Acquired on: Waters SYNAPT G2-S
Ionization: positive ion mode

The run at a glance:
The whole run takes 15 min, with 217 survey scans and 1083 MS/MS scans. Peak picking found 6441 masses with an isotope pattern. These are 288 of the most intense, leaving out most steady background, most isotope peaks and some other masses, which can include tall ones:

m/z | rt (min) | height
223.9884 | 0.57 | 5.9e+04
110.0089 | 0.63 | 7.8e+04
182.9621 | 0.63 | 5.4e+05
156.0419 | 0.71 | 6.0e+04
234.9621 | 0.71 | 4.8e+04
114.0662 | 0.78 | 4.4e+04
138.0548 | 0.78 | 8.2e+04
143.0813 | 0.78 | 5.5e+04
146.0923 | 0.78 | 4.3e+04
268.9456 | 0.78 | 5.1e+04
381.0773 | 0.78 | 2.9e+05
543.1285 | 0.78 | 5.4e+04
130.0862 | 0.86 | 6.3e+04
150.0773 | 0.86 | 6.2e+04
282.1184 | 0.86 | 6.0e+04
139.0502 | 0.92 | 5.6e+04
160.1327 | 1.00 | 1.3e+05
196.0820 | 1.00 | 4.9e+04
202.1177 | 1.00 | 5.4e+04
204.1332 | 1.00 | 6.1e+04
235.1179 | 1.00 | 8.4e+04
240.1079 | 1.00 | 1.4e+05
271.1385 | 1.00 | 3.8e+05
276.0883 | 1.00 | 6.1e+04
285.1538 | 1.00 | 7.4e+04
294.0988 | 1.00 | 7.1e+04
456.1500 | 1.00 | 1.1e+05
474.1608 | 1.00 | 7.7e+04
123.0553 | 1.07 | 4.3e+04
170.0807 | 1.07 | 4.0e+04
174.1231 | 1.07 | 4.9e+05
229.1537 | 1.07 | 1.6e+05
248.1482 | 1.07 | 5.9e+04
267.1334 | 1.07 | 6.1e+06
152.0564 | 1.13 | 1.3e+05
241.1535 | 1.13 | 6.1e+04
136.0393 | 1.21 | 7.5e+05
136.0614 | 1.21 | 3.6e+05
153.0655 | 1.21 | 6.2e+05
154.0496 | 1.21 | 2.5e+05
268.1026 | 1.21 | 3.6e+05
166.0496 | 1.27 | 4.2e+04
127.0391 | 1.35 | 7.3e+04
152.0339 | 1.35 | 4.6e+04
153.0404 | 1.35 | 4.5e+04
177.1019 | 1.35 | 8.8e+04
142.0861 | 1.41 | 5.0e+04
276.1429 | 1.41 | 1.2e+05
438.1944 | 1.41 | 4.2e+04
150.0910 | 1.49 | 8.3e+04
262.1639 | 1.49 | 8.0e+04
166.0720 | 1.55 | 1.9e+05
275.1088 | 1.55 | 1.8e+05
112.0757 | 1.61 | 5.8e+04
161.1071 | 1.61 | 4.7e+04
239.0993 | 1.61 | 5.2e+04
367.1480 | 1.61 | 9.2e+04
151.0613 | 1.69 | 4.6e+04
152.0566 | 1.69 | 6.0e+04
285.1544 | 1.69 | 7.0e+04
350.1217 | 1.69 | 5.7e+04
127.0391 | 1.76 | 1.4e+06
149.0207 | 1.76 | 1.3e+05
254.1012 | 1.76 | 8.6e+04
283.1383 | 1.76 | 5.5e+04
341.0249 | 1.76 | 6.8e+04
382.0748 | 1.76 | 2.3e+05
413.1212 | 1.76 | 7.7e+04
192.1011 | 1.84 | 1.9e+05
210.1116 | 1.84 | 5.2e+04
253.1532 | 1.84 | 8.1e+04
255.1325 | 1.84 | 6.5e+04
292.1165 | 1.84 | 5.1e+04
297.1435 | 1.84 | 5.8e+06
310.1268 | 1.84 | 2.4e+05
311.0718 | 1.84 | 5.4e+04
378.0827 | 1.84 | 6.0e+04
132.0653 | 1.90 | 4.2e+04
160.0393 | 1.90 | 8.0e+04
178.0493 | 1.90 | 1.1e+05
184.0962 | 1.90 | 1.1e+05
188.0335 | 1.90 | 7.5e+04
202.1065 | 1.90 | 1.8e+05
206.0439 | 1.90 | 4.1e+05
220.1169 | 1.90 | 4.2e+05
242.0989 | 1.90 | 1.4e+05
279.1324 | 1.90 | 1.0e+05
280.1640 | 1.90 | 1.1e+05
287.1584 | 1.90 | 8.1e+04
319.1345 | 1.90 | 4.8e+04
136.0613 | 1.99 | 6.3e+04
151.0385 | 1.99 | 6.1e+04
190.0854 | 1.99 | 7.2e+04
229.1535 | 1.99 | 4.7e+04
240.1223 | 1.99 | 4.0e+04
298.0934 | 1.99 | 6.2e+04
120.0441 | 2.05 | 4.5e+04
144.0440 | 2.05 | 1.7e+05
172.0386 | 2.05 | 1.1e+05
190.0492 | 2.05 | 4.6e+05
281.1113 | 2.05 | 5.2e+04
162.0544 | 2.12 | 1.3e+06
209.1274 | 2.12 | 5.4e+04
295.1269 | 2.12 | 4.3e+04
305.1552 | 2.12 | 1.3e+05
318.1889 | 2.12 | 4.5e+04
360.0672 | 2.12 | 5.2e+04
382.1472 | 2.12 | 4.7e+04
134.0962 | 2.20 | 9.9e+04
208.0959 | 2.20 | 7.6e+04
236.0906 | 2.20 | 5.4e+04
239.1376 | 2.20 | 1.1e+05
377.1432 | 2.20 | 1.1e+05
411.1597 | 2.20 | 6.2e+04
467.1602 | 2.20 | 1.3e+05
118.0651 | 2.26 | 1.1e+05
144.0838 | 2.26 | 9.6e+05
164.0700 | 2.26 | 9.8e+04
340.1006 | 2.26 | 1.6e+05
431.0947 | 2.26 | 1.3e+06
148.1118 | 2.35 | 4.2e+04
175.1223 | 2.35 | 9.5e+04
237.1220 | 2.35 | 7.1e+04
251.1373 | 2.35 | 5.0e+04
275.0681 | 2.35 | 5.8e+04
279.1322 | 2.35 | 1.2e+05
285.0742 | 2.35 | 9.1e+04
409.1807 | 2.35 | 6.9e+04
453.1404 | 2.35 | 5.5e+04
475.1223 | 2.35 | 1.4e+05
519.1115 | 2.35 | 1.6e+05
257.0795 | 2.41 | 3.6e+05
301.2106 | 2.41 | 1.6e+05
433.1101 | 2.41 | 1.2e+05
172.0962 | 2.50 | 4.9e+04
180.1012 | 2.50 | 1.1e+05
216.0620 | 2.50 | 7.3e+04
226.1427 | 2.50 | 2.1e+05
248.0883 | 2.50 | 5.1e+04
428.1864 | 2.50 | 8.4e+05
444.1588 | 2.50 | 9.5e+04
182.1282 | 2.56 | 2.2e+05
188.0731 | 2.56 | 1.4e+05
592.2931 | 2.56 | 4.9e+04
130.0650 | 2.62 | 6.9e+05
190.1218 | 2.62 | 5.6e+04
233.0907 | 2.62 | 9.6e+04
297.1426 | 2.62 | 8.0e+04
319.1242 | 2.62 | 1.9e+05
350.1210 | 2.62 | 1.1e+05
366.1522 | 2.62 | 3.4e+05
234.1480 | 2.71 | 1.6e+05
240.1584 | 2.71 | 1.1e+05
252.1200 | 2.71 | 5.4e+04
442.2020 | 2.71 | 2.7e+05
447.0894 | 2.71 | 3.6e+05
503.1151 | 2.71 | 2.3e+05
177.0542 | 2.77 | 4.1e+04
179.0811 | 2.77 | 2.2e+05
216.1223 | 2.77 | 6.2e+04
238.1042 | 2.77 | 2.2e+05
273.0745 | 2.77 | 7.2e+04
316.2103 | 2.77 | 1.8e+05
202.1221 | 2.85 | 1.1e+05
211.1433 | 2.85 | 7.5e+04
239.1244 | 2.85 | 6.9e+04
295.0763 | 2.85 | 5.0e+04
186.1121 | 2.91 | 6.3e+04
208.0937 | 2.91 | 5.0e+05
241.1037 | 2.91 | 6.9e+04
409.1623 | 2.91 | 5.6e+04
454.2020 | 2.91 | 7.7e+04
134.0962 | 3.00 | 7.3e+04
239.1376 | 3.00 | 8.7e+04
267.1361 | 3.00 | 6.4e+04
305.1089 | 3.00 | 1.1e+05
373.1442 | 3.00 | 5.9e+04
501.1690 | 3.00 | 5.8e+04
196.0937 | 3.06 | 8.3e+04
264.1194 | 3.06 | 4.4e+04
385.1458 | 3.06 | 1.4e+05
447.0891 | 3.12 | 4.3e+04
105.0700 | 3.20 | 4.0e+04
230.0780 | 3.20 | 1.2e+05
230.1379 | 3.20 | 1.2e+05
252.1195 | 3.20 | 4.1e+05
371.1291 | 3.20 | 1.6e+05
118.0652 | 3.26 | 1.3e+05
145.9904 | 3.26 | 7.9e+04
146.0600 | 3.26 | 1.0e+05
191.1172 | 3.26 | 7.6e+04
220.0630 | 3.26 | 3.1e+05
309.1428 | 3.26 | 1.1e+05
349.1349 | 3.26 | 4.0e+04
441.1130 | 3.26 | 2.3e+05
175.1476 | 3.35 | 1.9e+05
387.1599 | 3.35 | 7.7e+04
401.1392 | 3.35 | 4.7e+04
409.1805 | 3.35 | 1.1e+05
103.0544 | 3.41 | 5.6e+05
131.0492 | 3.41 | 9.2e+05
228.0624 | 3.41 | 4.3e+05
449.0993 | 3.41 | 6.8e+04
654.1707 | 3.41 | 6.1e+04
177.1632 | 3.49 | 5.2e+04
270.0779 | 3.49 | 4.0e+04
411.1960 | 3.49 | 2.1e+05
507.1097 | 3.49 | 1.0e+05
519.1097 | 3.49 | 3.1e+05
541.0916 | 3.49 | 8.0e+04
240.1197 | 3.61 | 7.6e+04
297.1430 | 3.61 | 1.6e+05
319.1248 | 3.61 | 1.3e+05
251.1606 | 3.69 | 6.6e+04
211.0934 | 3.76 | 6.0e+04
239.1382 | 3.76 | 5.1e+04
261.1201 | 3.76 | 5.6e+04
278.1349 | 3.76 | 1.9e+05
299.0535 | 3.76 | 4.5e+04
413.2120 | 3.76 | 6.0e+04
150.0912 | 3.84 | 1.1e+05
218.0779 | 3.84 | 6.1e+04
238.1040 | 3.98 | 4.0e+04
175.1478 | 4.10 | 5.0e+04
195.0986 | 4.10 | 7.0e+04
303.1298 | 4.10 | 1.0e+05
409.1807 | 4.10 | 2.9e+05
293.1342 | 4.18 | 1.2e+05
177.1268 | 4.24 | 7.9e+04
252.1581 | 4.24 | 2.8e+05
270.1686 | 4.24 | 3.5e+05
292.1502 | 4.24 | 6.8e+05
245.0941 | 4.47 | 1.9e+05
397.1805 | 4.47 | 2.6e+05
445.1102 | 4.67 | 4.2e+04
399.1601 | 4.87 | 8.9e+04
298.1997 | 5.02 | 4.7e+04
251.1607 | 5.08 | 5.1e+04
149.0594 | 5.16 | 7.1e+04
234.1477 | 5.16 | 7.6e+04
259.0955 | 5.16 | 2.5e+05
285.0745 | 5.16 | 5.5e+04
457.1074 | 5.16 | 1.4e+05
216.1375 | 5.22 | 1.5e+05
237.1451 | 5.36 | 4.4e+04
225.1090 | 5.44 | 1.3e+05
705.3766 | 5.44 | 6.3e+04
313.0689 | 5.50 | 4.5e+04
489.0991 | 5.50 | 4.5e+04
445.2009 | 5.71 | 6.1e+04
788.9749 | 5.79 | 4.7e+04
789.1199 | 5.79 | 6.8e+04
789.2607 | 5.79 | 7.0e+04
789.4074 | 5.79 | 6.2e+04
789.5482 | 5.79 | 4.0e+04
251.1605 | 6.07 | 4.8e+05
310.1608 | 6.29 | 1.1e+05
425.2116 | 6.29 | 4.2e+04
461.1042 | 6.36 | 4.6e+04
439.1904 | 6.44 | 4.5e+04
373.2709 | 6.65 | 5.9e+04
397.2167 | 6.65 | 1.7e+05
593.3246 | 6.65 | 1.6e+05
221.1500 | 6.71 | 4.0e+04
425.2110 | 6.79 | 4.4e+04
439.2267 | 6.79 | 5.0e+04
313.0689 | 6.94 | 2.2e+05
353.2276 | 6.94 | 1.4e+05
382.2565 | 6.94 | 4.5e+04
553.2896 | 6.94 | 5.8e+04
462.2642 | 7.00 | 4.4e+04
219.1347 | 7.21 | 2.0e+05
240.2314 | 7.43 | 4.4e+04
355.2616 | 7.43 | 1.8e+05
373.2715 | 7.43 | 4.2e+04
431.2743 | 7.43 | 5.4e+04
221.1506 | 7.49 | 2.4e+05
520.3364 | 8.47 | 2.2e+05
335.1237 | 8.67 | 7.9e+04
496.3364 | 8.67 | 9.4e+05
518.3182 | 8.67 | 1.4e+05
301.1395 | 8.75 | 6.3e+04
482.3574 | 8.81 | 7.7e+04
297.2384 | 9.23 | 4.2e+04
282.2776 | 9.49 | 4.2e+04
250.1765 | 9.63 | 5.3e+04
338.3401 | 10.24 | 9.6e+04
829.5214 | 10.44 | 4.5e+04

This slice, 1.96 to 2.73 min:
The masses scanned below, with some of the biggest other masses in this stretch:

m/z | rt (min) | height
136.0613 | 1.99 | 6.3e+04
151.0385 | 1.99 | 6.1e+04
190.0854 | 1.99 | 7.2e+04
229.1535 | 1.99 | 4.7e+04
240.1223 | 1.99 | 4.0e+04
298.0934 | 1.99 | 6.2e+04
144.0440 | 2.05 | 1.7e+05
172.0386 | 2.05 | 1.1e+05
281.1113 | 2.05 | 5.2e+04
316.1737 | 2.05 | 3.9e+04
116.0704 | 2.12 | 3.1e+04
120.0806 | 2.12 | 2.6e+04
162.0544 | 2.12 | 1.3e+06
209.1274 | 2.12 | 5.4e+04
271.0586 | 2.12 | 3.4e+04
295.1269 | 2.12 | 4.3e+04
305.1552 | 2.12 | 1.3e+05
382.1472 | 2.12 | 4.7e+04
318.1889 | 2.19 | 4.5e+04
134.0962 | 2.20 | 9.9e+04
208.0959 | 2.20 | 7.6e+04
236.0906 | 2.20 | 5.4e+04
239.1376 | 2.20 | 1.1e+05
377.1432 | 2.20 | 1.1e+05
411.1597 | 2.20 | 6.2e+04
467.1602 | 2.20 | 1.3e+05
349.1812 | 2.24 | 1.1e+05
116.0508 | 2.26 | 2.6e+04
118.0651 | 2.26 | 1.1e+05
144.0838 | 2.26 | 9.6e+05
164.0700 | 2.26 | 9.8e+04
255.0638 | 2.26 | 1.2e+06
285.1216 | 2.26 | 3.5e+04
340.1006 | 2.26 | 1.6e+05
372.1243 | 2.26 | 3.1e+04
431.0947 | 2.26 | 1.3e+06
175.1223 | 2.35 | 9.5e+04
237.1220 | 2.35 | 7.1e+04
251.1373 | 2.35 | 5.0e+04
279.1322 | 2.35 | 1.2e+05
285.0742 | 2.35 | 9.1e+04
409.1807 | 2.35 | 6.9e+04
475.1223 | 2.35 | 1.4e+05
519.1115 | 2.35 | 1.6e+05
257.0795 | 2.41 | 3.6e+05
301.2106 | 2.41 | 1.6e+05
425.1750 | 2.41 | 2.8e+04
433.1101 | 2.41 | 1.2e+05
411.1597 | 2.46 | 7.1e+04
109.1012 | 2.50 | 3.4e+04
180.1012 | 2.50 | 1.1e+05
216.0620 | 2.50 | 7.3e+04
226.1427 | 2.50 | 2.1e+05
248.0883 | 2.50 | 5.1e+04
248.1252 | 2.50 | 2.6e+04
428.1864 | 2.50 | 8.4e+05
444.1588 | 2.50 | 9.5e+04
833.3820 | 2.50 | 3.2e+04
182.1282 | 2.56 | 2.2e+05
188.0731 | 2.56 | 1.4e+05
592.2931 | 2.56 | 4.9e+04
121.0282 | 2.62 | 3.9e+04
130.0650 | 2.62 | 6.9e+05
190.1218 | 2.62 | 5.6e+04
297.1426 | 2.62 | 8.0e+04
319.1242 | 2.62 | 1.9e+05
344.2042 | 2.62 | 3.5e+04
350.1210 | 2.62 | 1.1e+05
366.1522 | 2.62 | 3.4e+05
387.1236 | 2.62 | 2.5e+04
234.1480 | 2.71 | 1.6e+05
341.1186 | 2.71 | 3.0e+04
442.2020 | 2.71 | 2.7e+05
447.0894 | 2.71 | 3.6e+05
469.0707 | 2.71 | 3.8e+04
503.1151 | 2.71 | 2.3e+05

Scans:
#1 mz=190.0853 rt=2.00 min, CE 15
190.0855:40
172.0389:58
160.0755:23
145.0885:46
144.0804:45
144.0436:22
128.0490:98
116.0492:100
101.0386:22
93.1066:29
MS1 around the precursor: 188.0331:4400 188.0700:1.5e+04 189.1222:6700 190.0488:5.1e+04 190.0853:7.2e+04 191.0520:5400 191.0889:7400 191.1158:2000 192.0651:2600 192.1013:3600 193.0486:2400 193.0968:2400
C11H12NO2+; most likely C11H11NO2 as [M+H]+. No structure assigned.
Peak formulas, by exact mass: 101.0386 C8H5+ loss of C3H7NO2; 116.0492 C8H6N+ loss of C3H6O2; 128.0490 C9H6N+ loss of C2H6O2; 144.0436 C9H6NO+ loss of C2H6O; 144.0804 C10H10N+ loss of CH2O2; 145.0885 C10H11N+•; 160.0755 C10H10NO+ loss of CH2O; 190.0855 C11H12NO2+ (precursor)

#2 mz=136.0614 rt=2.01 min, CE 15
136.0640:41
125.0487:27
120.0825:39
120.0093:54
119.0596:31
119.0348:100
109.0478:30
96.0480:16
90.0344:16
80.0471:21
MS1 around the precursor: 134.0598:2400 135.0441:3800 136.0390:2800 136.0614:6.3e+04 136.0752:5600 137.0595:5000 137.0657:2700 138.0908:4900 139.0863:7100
Tentative composition C5H6N5+. Much of the strong signal is not assigned to this ion.

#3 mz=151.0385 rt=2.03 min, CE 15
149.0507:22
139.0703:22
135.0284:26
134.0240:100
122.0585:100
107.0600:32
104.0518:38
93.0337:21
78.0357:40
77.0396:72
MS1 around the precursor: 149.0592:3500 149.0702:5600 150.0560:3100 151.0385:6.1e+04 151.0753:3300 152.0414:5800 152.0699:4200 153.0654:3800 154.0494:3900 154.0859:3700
Tentative composition C8H7O3+. Much of the strong signal is not assigned to this ion.

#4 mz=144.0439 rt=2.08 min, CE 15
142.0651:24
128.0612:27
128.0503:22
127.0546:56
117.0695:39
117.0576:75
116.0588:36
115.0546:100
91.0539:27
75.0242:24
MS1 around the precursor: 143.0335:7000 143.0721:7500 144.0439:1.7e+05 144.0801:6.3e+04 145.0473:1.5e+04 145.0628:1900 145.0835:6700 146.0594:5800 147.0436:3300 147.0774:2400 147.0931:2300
Tentative composition C9H6NO+. A better scan would help confirm this.

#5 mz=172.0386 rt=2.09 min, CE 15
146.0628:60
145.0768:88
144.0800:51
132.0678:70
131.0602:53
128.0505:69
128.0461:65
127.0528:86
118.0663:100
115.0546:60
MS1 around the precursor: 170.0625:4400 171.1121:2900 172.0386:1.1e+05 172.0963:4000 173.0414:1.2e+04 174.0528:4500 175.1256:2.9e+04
Tentative composition C10H6NO2+. The call may need more than this one scan. Much of the strong signal is not assigned to this ion.

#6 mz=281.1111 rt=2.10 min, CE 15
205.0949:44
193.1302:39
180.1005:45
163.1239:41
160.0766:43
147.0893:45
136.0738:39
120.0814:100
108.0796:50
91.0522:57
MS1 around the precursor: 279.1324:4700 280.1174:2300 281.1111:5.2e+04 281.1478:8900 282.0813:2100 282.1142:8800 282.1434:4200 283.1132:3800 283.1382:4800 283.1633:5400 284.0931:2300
By mass alone: 120.0814 C8H10N+. Often a marker: 120.0814 (phenylalanine immonium); isomers are possible.

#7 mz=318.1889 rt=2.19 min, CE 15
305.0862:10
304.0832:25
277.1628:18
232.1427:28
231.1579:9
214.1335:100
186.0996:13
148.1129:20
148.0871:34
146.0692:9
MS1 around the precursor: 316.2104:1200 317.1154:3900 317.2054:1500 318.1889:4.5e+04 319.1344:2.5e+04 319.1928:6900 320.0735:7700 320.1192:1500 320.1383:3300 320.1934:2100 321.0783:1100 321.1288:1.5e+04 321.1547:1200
By mass alone: 148.1129 C10H14N+. Ranked ion formulas (unconfirmed): C19H28NOS+, score 0.09.

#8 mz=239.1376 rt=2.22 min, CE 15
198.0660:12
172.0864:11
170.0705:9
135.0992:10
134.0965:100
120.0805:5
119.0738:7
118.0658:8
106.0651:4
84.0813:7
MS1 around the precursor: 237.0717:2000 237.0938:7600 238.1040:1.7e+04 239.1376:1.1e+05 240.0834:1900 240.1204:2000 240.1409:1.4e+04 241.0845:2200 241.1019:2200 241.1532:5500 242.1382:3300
C12H19N2O3+; most likely C12H18N2O3 as [M+H]+. No structure assigned. Likely class: Carboxylic acids and derivatives.
Chance of each structure for C12H18N2O3 [M+H]+: CC(=O)NC(CCCCn1cccc1)C(=O)O (in silico) 0.21; other 0.79
Peak formulas, by exact mass: 84.0813 C5H10N+; 106.0651 C7H8N+; 118.0658 C8H8N+; 120.0805 C8H10N+; 134.0965 C9H12N+

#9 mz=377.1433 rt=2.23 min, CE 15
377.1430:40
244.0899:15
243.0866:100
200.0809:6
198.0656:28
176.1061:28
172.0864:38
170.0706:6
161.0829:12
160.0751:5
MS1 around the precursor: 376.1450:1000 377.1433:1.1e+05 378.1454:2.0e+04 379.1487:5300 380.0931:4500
Likely Riboflavin, Cc1cc2nc3c(=O)[nH]c(=O)nc-3n(CC(O)C(O)C(O)CO)c2cc1C (C17H20N4O6, [M+H]+). Likely class: Pteridines and derivatives.
Chance of each structure for C17H20N4O6 [M+H]+: Riboflavin, Cc1cc2nc3c(=O)[nH]c(=O)nc-3n(CC(O)C(O)C(O)CO)c2cc1C 0.88; other 0.12
Peak formulas, by exact mass: 160.0751 C10H10NO+; 170.0706 C10H8N3+; 172.0864 C10H10N3+; 176.1061 C11H14NO+; 198.0656 C11H8N3O+; 200.0809 C11H10N3O+; 377.1430 C17H21N4O6+ (precursor)

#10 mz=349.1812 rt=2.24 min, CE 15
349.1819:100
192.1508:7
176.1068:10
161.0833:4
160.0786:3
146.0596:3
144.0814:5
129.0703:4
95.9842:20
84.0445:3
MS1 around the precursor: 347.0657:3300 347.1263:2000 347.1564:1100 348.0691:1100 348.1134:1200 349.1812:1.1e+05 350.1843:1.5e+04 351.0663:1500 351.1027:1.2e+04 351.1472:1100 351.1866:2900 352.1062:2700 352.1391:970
Tentative composition C14H30NaO8+. Another ion of the same compound would help confirm this.

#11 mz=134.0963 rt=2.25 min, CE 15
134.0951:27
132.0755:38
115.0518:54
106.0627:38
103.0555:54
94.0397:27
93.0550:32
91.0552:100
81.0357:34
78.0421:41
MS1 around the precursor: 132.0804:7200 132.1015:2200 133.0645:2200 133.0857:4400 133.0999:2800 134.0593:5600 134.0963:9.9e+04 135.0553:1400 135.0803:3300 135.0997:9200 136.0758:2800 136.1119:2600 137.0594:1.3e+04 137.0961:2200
Comes out with scan 8, whose fragments include this mass, so it may be a piece formed before the scan. Without that clue: Composition C9H12N+; not identified further. Possibly formed in the source.

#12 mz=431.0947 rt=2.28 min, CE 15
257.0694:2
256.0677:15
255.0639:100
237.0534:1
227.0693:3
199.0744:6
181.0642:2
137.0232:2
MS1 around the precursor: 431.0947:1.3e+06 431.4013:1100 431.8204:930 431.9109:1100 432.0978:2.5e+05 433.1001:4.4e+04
C21H19O10+; most likely C21H18O10 as [M+H]+. No structure assigned. Likely class: Isoflavonoids.
Chance of each structure for C21H18O10 [M+H]+: daidzein-7-o-glucuronide, O=C(O)C1OC(Oc2ccc3c(=O)c(-c4ccc(O)cc4)coc3c2)C(O)C(O)C1O 0.49; Daidzein 4'-O-glucuronide, O=C(O)C1OC(Oc2ccc(-c3coc4cc(O)ccc4c3=O)cc2)C(O)C(O)C1O 0.06; other 0.45
Peak formulas, by exact mass: 199.0744 C13H11O2+; 255.0639 C15H11O4+

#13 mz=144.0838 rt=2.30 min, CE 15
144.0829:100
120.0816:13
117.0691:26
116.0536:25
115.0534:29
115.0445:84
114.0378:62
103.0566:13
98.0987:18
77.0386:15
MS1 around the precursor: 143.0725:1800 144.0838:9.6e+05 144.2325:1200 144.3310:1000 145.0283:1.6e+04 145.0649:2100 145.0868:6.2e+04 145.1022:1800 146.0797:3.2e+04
Tentative composition C7H14NS+.
Chance of each structure for C7H13NS [M+H]+: 2-sec-Butyl-4,5-dihydrothiazole, CCC(C)C1=NCCS1 0.20; other 0.80
Peak formulas, by exact mass: 77.0386 C6H5+; 103.0566 C5H11S+ loss of C2H3N; 114.0378 C5H8NS+ loss of C2H6; 116.0536 C5H10NS+ loss of C2H4; 144.0829 C7H14NS+ (precursor)

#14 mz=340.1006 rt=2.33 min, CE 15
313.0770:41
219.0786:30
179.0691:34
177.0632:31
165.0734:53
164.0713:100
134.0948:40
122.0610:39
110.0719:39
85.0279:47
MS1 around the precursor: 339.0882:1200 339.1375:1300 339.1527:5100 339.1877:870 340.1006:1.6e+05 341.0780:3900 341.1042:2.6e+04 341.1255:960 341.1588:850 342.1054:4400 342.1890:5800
Neutral losses: C6H8O6 to 164.0713. By mass alone: 122.0610 C7H8NO+, 85.0279 C4H5O2+.

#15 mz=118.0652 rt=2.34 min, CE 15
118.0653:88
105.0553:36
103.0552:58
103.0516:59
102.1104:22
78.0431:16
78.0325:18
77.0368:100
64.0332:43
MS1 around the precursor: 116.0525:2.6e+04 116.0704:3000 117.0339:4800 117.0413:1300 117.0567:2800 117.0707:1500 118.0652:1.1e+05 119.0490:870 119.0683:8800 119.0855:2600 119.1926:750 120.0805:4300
Tentative composition C8H8N+. A better scan would help confirm this.

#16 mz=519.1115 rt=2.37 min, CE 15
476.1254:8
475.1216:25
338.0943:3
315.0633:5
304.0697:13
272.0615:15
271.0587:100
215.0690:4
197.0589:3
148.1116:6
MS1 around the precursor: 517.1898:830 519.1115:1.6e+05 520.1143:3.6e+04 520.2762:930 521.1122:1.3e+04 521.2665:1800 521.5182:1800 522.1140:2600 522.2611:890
Composition C24H23O13+; not identified further.
Peak formulas, by exact mass: 271.0587 C15H11O5+; 475.1216 C23H23O11+ loss of CO2

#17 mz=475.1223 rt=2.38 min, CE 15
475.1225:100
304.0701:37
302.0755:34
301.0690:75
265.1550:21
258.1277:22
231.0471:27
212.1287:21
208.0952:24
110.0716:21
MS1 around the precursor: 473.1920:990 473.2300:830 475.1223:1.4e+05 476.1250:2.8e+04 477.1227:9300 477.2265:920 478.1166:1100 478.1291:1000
Comes out with scan 16, whose fragments include this mass, so it may be a piece broken off in the ion source. Going by this scan only: No confident match or formula.

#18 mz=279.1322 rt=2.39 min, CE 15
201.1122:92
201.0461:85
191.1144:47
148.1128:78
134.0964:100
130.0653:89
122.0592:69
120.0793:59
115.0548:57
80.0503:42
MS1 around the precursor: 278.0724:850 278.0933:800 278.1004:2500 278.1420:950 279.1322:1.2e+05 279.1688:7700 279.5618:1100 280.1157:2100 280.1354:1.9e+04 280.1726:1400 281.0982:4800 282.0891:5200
Ranked ion formulas (unconfirmed): C14H19N2O4+, score 0.62. The first would be C14H18N2O4 as [M+H]+. If C14H19N2O4+: assigned ions: 201.1122 C10H17O4+, 148.1128 C10H14N+, 134.0964 C9H12N+, 130.0653 C9H8N+, 122.0592 C7H8NO+, 115.0548 C9H7+, 80.0503 C5H6N+.

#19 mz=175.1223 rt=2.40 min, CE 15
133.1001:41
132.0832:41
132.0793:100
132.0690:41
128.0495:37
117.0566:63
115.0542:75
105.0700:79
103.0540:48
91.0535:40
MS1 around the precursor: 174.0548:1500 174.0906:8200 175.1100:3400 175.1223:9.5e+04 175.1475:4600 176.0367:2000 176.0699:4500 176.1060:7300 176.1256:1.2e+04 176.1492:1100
Tentative composition C11H15N2+.

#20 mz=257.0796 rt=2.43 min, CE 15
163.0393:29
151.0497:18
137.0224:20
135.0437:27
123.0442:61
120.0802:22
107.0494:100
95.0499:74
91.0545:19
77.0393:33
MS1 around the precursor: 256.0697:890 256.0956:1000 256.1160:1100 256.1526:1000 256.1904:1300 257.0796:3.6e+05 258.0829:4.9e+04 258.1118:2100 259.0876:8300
Tentative: Dihydrodaidzein (C15H12O4, [M+H]+), O=C1c2ccc(O)cc2OCC1c1ccc(O)cc1, or a close isomer. (Phenylpropanoids and polyketides / Isoflavonoids).
Peak formulas, by exact mass: 77.0393 C6H5+; 91.0545 C7H7+; 95.0499 C6H7O+; 107.0494 C7H7O+; 123.0442 C7H7O2+; 135.0437 C8H7O2+; 137.0224 C7H5O3+; 163.0393 C9H7O3+ loss of C6H6O

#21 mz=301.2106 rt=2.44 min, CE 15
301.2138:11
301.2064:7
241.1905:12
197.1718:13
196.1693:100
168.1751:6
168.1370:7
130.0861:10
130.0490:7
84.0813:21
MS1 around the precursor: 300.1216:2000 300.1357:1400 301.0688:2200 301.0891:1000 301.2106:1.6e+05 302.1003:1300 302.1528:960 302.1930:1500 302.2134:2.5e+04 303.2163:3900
C15H29N2O4+; most likely C15H28N2O4 as [M+H]+. No structure assigned. Likely class: Carboxylic acids and derivatives.
Chance of each structure for C15H28N2O4 [M+H]+: CCCCCCC(=O)NCCCCC(NC(C)=O)C(=O)O (in silico) 0.16; other 0.84
Peak formulas, by exact mass: 84.0813 C5H10N+; 130.0490 C5H8NO3+; 130.0861 C6H12NO2+; 168.1370 C10H18NO+; 168.1751 C11H22N+; 196.1693 C12H22NO+; 241.1905 C13H25N2O2+ loss of C2H4O2; 301.2138 C15H29N2O4+ (precursor)

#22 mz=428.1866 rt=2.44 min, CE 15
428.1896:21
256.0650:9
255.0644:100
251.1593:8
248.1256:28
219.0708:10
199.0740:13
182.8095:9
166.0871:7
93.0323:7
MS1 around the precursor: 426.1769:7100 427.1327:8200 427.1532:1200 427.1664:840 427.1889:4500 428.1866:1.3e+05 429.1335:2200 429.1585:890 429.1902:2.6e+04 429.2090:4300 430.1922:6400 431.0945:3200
Composition C18H31NNaO9+; not identified further. A better scan would help confirm this. Much of the strong signal is not assigned to this ion.

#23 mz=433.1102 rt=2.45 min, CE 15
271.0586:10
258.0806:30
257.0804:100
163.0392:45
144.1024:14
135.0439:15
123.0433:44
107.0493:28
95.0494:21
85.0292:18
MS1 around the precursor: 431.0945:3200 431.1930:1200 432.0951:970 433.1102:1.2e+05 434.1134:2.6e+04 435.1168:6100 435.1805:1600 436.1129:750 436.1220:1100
Composition C21H21O10+; not identified further.
Peak formulas, by exact mass: 85.0292 C4H5O2+; 95.0494 C6H7O+; 107.0493 C7H7O+; 123.0433 C7H7O2+; 135.0439 C8H7O2+; 163.0392 C9H7O3+; 257.0804 C15H13O4+; 271.0586 C15H11O5+

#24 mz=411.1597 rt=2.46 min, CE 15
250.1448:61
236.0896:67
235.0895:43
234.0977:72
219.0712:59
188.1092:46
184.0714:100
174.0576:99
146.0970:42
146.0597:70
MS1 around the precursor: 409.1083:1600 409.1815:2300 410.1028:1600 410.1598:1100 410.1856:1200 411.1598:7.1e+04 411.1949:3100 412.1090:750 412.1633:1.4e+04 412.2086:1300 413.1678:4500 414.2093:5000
By mass alone: 146.0970 C10H12N+.

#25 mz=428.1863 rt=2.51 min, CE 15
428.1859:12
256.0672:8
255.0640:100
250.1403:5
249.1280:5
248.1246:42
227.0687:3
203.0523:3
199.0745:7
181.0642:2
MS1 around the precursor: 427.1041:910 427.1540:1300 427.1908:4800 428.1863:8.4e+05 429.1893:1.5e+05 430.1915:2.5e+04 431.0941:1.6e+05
Composition C18H31NNaO9+; not identified further. A better scan would help confirm this. Much of the strong signal is not assigned to this ion.

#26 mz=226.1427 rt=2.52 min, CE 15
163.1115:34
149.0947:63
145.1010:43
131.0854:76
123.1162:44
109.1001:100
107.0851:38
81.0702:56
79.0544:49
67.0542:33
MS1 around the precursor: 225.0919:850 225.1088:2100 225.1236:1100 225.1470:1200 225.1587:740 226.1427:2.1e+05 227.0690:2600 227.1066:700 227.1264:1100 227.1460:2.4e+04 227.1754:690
Tentative composition C12H20NO3+.
Peak formulas, by exact mass: 67.0542 C5H7+; 79.0544 C6H7+; 81.0702 C6H9+; 107.0851 C8H11+; 109.1001 C8H13+; 123.1162 C9H15+; 131.0854 C10H11+; 145.1010 C11H13+; 149.0947 C10H13O+ loss of C2H7NO2; 163.1115 C11H15O+ loss of CH5NO2

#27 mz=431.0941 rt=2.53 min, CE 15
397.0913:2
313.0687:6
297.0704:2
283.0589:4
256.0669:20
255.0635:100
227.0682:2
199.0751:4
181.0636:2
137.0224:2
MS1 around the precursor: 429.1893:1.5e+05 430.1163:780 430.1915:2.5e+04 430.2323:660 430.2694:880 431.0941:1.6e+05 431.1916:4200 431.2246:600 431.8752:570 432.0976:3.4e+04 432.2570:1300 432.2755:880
C21H19O10+; most likely C21H18O10 as [M+H]+. No structure assigned. Likely class: Isoflavonoids.
Chance of each structure for C21H18O10 [M+H]+: daidzein-7-o-glucuronide, O=C(O)C1OC(Oc2ccc3c(=O)c(-c4ccc(O)cc4)coc3c2)C(O)C(O)C1O 0.49; Daidzein 4'-O-glucuronide, O=C(O)C1OC(Oc2ccc(-c3coc4cc(O)ccc4c3=O)cc2)C(O)C(O)C1O 0.06; other 0.45
Peak formulas, by exact mass: 199.0751 C13H11O2+; 255.0635 C15H11O4+; 283.0589 C16H11O5+; 313.0687 C17H13O6+

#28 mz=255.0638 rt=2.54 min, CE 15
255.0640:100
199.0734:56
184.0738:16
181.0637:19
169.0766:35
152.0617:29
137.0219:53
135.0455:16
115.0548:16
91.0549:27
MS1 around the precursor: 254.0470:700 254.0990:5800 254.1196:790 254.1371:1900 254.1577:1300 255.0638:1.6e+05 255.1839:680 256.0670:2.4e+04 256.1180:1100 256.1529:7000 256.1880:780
This mass peaks at the same time as that of scan 12, whose fragments include this mass, so it may be a piece broken off in the ion source. Without that clue: Neutral losses: C2H2O3 to 181.0637. By mass alone: 115.0548 C9H7+, 91.0549 C7H7+. Often a marker: 91.0549 (benzyl or tropylium); isomers are possible.

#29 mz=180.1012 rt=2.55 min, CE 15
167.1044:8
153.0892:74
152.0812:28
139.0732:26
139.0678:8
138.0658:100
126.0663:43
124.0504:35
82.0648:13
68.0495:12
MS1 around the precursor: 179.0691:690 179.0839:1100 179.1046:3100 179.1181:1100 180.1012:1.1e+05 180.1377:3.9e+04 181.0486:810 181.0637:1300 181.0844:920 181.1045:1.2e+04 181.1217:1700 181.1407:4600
Tentative composition C10H14NO2+. The call may need more than this one scan. Much of the strong signal is not assigned to this ion.

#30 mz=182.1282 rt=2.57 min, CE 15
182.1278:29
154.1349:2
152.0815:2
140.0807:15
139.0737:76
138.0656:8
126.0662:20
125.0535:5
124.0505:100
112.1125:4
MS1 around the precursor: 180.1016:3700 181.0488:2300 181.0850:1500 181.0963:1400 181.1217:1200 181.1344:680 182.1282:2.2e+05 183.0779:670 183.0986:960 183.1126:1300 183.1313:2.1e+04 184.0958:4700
C9H16N3O+; most likely C9H15N3O as [M+H]+. No structure assigned.
Peak formulas, by exact mass: 124.0505 C5H6N3O+ loss of C4H10; 126.0662 C5H8N3O+ loss of C4H8; 138.0656 C6H8N3O+ loss of C3H8; 139.0737 C6H9N3O+•; 140.0807 C6H10N3O+ loss of C3H6; 182.1278 C9H16N3O+ (precursor)

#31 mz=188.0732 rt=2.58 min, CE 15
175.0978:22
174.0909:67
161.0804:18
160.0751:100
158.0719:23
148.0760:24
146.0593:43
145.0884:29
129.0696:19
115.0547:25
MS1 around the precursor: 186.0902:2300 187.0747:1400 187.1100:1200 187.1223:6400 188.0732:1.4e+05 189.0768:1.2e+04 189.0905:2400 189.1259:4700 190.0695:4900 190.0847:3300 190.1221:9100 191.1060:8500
Composition C8H14NO2S+; not identified further. A better scan would help confirm this. Much of the strong signal is not assigned to this ion.

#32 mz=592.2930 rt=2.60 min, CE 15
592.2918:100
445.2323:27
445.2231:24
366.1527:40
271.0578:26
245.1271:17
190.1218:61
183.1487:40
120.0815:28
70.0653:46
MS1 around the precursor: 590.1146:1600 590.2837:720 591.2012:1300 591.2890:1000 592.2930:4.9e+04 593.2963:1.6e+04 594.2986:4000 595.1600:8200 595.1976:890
Tentative composition C28H42N5O9+.
Chance of each structure for C28H41N5O9 [M+H]+: CCC(C)C(NC(=O)C1CCCN1C(=O)C(N)CCC(=O)O)C(=O)NC(Cc1ccc(O)cc1)C(=O)NC(C)C(=O)O 0.08; CC(C)CC(N)C(=O)N1CCCC1C(=O)NC(Cc1ccccc1)C(=O)NC(C(=O)NC(CC(=O)O)C(=O)O)C(C)O (in silico) 0.05; CC(C)CC(N)C(=O)N1CCCC1C(=O)NC(CCC(=O)O)C(=O)NC(CO)C(=O)NC(Cc1ccccc1)C(=O)O 0.05; CC(C)CC(N)C(=O)N1CCCC1C(=O)NC(Cc1ccccc1)C(=O)NC(CC(=O)O)C(=O)NC(C(=O)O)C(C)O (in silico) 0.03; other 0.79
Peak formulas, by exact mass: 70.0653 C4H8N+; 120.0815 C8H10N+; 183.1487 C10H19N2O+; 190.1218 C12H16NO+; 245.1271 C14H17N2O2+; 445.2323 C24H33N2O6+; 592.2918 C28H42N5O9+ (precursor)

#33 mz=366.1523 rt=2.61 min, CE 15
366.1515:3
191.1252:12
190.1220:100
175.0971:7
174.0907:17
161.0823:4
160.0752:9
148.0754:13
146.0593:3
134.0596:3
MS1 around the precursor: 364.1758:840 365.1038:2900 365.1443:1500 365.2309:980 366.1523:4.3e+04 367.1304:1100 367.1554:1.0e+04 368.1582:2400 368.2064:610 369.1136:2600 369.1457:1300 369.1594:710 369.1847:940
C18H24NO7+; most likely C18H23NO7 as [M+H]+. No structure assigned.
Peak formulas, by exact mass: 148.0754 C9H10NO+; 160.0752 C10H10NO+; 174.0907 C11H12NO+; 175.0971 C8H15O4+; 190.1220 C12H16NO+; 366.1515 C18H24NO7+ (precursor)

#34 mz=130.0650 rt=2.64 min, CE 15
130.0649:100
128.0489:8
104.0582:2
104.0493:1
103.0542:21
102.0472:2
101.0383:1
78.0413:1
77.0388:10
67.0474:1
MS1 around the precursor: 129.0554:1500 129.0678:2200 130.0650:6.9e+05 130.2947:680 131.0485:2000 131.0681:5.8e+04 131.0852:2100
Composition C9H8N+; not identified further.
Peak formulas, by exact mass: 77.0388 C6H5+ loss of C3H3N; 101.0383 C8H5+ loss of CH3N; 103.0542 C8H7+ loss of HCN; 104.0493 C7H6N+ loss of C2H2; 130.0649 C9H8N+ (precursor)

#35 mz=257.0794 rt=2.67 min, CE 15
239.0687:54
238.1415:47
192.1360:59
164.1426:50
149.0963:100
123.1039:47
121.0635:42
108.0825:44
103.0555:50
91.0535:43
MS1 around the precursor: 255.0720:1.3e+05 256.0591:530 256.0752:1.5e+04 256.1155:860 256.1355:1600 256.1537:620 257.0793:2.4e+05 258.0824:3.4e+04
Neutral losses: H2O to 239.0687.

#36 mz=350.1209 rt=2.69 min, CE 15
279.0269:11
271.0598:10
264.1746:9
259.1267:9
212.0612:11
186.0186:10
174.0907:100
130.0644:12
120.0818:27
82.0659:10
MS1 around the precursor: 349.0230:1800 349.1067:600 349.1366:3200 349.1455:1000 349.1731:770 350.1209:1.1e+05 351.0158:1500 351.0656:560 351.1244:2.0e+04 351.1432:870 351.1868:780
Tentative composition C17H20NO7+.
Peak formulas, by exact mass: 82.0659 C5H8N+; 120.0818 C8H10N+; 130.0644 C9H8N+; 174.0907 C11H12NO+; 271.0598 C15H11O5+

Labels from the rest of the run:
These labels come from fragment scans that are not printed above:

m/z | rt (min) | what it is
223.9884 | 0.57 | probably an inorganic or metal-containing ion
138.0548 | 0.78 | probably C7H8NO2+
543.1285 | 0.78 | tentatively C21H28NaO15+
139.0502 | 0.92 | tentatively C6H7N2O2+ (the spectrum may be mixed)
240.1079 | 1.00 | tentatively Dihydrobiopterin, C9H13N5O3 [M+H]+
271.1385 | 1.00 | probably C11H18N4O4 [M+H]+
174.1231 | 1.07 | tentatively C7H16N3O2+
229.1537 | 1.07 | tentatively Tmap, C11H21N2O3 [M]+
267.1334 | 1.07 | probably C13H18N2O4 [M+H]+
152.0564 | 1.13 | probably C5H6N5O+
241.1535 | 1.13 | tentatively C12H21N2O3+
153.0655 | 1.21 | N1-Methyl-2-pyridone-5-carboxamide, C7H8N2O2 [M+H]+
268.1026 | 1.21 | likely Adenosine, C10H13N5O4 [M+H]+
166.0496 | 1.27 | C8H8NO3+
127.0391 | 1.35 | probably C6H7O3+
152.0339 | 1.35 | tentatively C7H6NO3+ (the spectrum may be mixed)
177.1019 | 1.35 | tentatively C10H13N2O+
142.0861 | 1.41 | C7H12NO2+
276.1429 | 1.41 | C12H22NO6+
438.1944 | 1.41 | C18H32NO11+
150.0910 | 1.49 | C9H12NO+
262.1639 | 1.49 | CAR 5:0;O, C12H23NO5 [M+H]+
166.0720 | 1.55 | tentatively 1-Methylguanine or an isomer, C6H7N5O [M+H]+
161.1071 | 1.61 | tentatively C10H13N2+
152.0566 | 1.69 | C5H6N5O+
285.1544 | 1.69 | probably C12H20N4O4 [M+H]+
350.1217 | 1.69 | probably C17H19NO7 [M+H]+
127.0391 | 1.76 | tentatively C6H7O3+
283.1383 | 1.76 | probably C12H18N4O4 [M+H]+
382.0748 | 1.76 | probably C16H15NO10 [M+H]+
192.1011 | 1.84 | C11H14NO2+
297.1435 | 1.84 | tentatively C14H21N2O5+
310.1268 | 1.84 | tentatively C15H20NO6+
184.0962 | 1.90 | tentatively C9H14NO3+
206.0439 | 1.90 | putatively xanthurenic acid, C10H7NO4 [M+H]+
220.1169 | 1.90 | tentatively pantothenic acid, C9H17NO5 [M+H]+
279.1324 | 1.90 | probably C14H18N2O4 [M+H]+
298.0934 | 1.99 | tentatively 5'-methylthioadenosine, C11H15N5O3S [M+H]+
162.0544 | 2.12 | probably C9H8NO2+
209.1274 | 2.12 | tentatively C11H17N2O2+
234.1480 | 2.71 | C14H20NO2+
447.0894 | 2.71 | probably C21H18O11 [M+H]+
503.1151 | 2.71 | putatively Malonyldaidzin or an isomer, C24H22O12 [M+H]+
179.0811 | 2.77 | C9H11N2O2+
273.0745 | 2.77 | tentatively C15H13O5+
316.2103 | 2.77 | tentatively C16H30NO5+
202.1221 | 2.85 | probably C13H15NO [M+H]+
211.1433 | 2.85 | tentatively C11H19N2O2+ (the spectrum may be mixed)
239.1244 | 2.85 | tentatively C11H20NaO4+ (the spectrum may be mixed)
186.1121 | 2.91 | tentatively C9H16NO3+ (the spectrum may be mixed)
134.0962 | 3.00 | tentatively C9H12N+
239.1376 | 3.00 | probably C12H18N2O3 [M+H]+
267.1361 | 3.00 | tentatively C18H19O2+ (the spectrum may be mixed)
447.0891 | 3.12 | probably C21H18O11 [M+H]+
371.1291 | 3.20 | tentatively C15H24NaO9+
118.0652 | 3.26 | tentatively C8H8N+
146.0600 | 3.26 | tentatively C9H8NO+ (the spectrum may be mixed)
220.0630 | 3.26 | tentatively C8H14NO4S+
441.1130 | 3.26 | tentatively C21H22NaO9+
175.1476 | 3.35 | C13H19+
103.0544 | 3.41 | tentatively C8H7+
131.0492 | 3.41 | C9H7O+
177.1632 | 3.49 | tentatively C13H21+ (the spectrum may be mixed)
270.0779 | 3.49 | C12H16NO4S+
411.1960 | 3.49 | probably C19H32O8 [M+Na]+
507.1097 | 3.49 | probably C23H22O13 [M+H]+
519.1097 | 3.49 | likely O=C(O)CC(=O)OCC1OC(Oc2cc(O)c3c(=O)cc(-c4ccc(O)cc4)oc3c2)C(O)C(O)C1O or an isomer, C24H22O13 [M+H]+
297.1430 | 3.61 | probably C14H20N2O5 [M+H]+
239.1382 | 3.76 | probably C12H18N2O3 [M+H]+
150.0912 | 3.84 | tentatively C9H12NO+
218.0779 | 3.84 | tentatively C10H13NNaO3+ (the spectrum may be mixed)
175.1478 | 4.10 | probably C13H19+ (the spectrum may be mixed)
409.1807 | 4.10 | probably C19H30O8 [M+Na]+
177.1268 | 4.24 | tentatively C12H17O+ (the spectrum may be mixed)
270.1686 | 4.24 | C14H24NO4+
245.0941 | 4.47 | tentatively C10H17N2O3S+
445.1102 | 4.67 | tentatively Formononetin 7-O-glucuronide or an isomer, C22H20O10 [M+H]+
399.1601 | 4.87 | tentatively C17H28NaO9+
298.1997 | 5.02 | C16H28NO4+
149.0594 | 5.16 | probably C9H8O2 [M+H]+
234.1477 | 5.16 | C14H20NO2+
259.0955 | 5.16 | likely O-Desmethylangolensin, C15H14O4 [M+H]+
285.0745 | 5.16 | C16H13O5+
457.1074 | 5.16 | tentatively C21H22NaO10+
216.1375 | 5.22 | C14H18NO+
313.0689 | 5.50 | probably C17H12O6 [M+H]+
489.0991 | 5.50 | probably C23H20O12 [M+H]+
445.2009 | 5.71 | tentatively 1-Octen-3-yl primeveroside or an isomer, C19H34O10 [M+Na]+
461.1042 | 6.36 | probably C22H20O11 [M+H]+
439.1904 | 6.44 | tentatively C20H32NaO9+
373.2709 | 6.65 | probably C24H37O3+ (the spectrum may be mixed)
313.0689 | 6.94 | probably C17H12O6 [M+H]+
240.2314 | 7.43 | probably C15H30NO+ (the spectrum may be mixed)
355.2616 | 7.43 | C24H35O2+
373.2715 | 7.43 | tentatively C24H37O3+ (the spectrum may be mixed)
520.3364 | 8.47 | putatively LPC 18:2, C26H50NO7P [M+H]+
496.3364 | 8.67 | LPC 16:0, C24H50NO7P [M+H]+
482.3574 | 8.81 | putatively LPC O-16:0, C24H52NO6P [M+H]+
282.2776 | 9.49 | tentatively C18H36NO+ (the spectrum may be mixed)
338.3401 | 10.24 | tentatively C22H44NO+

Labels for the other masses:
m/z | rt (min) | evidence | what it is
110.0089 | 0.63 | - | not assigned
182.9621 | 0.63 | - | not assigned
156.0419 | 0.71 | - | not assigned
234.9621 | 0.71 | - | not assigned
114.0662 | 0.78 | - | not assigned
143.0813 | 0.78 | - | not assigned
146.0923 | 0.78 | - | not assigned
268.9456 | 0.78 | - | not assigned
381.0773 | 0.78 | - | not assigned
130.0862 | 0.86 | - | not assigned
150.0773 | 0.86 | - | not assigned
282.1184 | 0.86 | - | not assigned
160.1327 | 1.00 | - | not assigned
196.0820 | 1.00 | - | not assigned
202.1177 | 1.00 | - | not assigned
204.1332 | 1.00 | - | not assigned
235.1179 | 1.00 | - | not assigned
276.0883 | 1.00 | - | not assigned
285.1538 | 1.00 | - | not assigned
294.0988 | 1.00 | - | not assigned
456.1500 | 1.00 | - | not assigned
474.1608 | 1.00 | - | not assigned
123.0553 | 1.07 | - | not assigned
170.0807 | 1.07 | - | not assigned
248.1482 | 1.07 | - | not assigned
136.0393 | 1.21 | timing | probably [M+H-NH3]+ of the molecule that gives 153.0655 (N1-Methyl-2-pyridone-5-carboxamide)
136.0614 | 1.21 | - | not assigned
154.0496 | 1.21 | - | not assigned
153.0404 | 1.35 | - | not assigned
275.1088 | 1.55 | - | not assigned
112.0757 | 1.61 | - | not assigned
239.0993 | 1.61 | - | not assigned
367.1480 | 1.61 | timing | probably [M+NH4]+ of the molecule that gives 350.1217 (C17H19NO7)
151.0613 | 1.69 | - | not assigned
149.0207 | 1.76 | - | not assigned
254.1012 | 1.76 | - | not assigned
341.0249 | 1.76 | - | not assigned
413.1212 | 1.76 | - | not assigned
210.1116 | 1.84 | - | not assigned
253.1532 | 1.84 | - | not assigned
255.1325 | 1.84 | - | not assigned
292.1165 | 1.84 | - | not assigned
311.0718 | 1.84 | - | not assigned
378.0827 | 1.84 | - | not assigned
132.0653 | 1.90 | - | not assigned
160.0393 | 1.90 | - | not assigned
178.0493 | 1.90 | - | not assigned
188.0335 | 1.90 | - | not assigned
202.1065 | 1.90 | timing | probably [M+H-H2O]+ of the molecule that gives 220.1169 (tentatively pantothenic acid)
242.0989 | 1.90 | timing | probably [M+Na]+ of the molecule that gives 220.1169 (tentatively pantothenic acid)
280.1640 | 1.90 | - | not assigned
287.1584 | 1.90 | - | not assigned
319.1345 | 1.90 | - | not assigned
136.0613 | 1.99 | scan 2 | tentatively C5H6N5+ (the spectrum may be mixed)
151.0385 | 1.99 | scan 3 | tentatively C8H7O3+ (the spectrum may be mixed)
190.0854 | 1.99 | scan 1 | probably C11H11NO2 [M+H]+
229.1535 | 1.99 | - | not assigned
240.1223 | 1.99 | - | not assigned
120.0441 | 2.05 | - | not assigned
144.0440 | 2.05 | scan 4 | tentatively C9H6NO+
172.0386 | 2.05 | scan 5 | tentatively C10H6NO2+ (the spectrum may be mixed)
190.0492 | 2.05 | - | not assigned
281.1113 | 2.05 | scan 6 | not assigned
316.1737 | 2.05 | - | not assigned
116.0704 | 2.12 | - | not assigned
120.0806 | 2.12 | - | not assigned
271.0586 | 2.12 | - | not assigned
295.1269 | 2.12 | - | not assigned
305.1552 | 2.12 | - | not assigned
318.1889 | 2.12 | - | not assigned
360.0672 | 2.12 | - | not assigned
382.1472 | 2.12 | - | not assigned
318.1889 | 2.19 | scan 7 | not assigned
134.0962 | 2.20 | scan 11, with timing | C9H12N+, probably an in-source fragment of the molecule that gives 239.1376 (C12H18N2O3)
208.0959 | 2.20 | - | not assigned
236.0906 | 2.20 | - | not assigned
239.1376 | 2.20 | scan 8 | probably C12H18N2O3 [M+H]+
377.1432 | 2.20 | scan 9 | likely Riboflavin, C17H20N4O6 [M+H]+
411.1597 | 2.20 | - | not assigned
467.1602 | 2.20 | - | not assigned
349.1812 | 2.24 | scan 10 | tentatively C14H30NaO8+
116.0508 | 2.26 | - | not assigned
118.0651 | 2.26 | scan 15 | tentatively C8H8N+
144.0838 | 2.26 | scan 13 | tentatively C7H14NS+
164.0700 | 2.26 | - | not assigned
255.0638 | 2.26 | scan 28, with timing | probably an in-source fragment of the molecule that gives 431.0947 (C21H18O10)
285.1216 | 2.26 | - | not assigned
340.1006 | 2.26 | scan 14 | not assigned
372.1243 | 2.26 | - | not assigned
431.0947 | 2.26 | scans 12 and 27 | probably C21H18O10 [M+H]+
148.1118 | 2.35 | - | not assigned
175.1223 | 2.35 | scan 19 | tentatively C11H15N2+
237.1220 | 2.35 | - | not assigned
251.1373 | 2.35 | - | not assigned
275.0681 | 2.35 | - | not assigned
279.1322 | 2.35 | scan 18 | not assigned
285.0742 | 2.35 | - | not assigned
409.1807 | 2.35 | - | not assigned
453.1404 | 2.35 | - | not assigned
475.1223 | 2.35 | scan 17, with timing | probably an in-source fragment of the molecule that gives 519.1115 (C24H23O13+)
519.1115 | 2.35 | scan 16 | C24H23O13+
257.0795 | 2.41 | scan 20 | tentatively Dihydrodaidzein or an isomer, C15H12O4 [M+H]+
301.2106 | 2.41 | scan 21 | probably C15H28N2O4 [M+H]+
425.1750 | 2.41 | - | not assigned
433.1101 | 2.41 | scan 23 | C21H21O10+
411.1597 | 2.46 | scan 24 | not assigned
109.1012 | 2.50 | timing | probably an in-source fragment of the molecule that gives 226.1427 (tentatively C12H20NO3+)
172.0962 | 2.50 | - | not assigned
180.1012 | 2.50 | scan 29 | tentatively C10H14NO2+ (the spectrum may be mixed)
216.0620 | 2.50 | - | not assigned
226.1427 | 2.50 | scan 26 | tentatively C12H20NO3+
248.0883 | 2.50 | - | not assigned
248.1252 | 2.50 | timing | probably an in-source fragment of the molecule that gives 428.1864 (C18H31NO9)
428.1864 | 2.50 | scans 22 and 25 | probably C18H31NNaO9+ (the spectrum may be mixed), which with 444.1588, 833.3820 and 248.1252 fits [M+Na]+ of C18H31NO9
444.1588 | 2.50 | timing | probably [M+K]+ of the molecule that gives 428.1864 (C18H31NO9)
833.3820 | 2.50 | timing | probably [2M+Na]+ of the molecule that gives 428.1864 (C18H31NO9)
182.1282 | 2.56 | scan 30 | probably C9H15N3O [M+H]+
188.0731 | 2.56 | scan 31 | probably C8H14NO2S+ (the spectrum may be mixed)
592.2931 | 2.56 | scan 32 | tentatively C28H42N5O9+
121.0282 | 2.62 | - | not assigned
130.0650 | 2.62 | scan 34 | C9H8N+
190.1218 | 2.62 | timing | probably an in-source fragment of the molecule that gives 366.1522 (C18H23NO7)
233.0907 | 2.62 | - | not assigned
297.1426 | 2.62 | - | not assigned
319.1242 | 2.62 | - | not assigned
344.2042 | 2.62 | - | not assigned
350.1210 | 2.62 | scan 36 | tentatively C17H20NO7+
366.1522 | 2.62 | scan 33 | probably C18H23NO7 [M+H]+
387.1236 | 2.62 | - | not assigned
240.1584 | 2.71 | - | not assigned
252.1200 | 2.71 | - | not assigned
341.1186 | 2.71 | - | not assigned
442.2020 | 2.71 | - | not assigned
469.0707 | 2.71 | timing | probably [M+Na]+ of the molecule that gives 447.0894 (C21H18O11)
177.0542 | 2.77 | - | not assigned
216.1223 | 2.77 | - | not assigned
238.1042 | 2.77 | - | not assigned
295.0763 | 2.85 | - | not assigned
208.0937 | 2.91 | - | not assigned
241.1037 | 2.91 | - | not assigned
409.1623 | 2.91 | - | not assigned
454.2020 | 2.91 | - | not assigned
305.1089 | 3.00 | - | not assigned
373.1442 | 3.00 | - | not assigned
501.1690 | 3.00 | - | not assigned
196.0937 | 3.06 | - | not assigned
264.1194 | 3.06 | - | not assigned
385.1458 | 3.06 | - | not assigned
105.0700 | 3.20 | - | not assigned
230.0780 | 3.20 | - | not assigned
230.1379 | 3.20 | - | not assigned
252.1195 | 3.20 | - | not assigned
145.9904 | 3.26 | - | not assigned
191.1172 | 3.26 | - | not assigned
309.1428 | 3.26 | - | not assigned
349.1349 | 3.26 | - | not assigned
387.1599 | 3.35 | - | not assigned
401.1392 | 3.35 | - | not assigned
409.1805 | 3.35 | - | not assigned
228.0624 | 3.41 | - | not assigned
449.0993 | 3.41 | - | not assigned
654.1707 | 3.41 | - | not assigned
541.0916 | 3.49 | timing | probably [M+Na]+ of the molecule that gives 519.1097 (C24H22O13)
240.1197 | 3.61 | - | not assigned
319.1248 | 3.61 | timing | probably [M+Na]+ of the molecule that gives 297.1430 (C14H20N2O5)
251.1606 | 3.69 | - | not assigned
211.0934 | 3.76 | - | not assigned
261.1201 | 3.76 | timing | probably [M+Na]+ of the molecule that gives 239.1382 (C12H18N2O3)
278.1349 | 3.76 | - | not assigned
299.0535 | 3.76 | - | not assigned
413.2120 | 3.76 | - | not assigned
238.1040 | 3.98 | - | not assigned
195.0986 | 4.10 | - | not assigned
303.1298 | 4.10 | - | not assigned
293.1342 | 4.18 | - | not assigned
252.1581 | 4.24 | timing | probably [M+H-H2O]+ of the molecule that gives 270.1686 (C14H23NO4)
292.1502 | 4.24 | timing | probably [M+Na]+ of the molecule that gives 270.1686 (C14H23NO4)
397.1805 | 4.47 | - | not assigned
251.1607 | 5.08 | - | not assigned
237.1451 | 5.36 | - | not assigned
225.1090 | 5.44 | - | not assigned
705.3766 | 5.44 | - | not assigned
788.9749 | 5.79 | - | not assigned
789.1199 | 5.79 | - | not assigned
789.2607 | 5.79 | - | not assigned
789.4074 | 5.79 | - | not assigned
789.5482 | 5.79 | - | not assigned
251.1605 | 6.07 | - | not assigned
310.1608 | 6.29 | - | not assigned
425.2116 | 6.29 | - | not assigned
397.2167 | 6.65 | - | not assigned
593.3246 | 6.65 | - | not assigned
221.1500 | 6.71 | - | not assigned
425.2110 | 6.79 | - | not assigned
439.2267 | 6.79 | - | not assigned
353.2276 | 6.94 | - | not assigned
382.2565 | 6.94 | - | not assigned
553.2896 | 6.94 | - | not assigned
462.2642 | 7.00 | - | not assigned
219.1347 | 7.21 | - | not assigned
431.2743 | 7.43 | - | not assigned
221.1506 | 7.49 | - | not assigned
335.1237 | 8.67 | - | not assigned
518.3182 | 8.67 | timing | probably [M+Na]+ of the molecule that gives 496.3364 (LPC 16:0)
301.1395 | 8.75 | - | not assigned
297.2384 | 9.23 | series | probably an ethoxylated polymer, one of a series 44.026 Da apart in neutral mass
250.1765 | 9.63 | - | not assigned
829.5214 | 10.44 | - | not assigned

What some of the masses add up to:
- At 1.21 min, 2 masses probably come from one molecule, N1-Methyl-2-pyridone-5-carboxamide (C7H8N2O2): 153.0655 [M+H]+ and 136.0393 [M+H-NH3]+.
- At 1.69 min, 2 masses probably come from one molecule, C17H19NO7: 350.1217 [M+H]+ and 367.1480 [M+NH4]+.
- At 1.90 min, 3 masses probably come from one molecule, tentatively pantothenic acid (C9H17NO5): 220.1169 [M+H]+, 242.0989 [M+Na]+ and 202.1065 [M+H-H2O]+.
- At 2.20 min, 2 masses probably come from one molecule, C12H18N2O3: 239.1376 [M+H]+ and 134.0962 fragment.
- At 2.26 min, 2 masses probably come from one molecule, C21H18O10: 431.0947 [M+H]+ and 255.0638 fragment.
- At 2.50 min, 4 masses probably come from one molecule, C18H31NO9: 428.1864 [M+Na]+, 444.1588 [M+K]+, 833.3820 [2M+Na]+ and 248.1252 fragment.
- At 2.62 min, 2 masses probably come from one molecule, C18H23NO7: 366.1522 [M+H]+ and 190.1218 fragment.
- At 2.71 min, 2 masses probably come from one molecule, C21H18O11: 447.0894 [M+H]+ and 469.0707 [M+Na]+.
- At 3.49 min, 2 masses probably come from one molecule, likely O=C(O)CC(=O)OCC1OC(Oc2cc(O)c3c(=O)cc(-c4ccc(O)cc4)oc3c2)C(O)C(O)C1O or an isomer (C24H22O13): 519.1097 [M+H]+ and 541.0916 [M+Na]+.
- At 3.61 min, 2 masses probably come from one molecule, C14H20N2O5: 297.1430 [M+H]+ and 319.1248 [M+Na]+.
- At 3.76 min, 2 masses probably come from one molecule, C12H18N2O3: 239.1382 [M+H]+ and 261.1201 [M+Na]+.
- At 4.24 min, 3 masses probably come from one molecule, C14H23NO4: 270.1686 [M+H]+, 292.1502 [M+Na]+ and 252.1581 [M+H-H2O]+.
- At 8.67 min, 2 masses probably come from one molecule, LPC 16:0 (C24H50NO7P): 496.3364 [M+H]+ and 518.3182 [M+Na]+.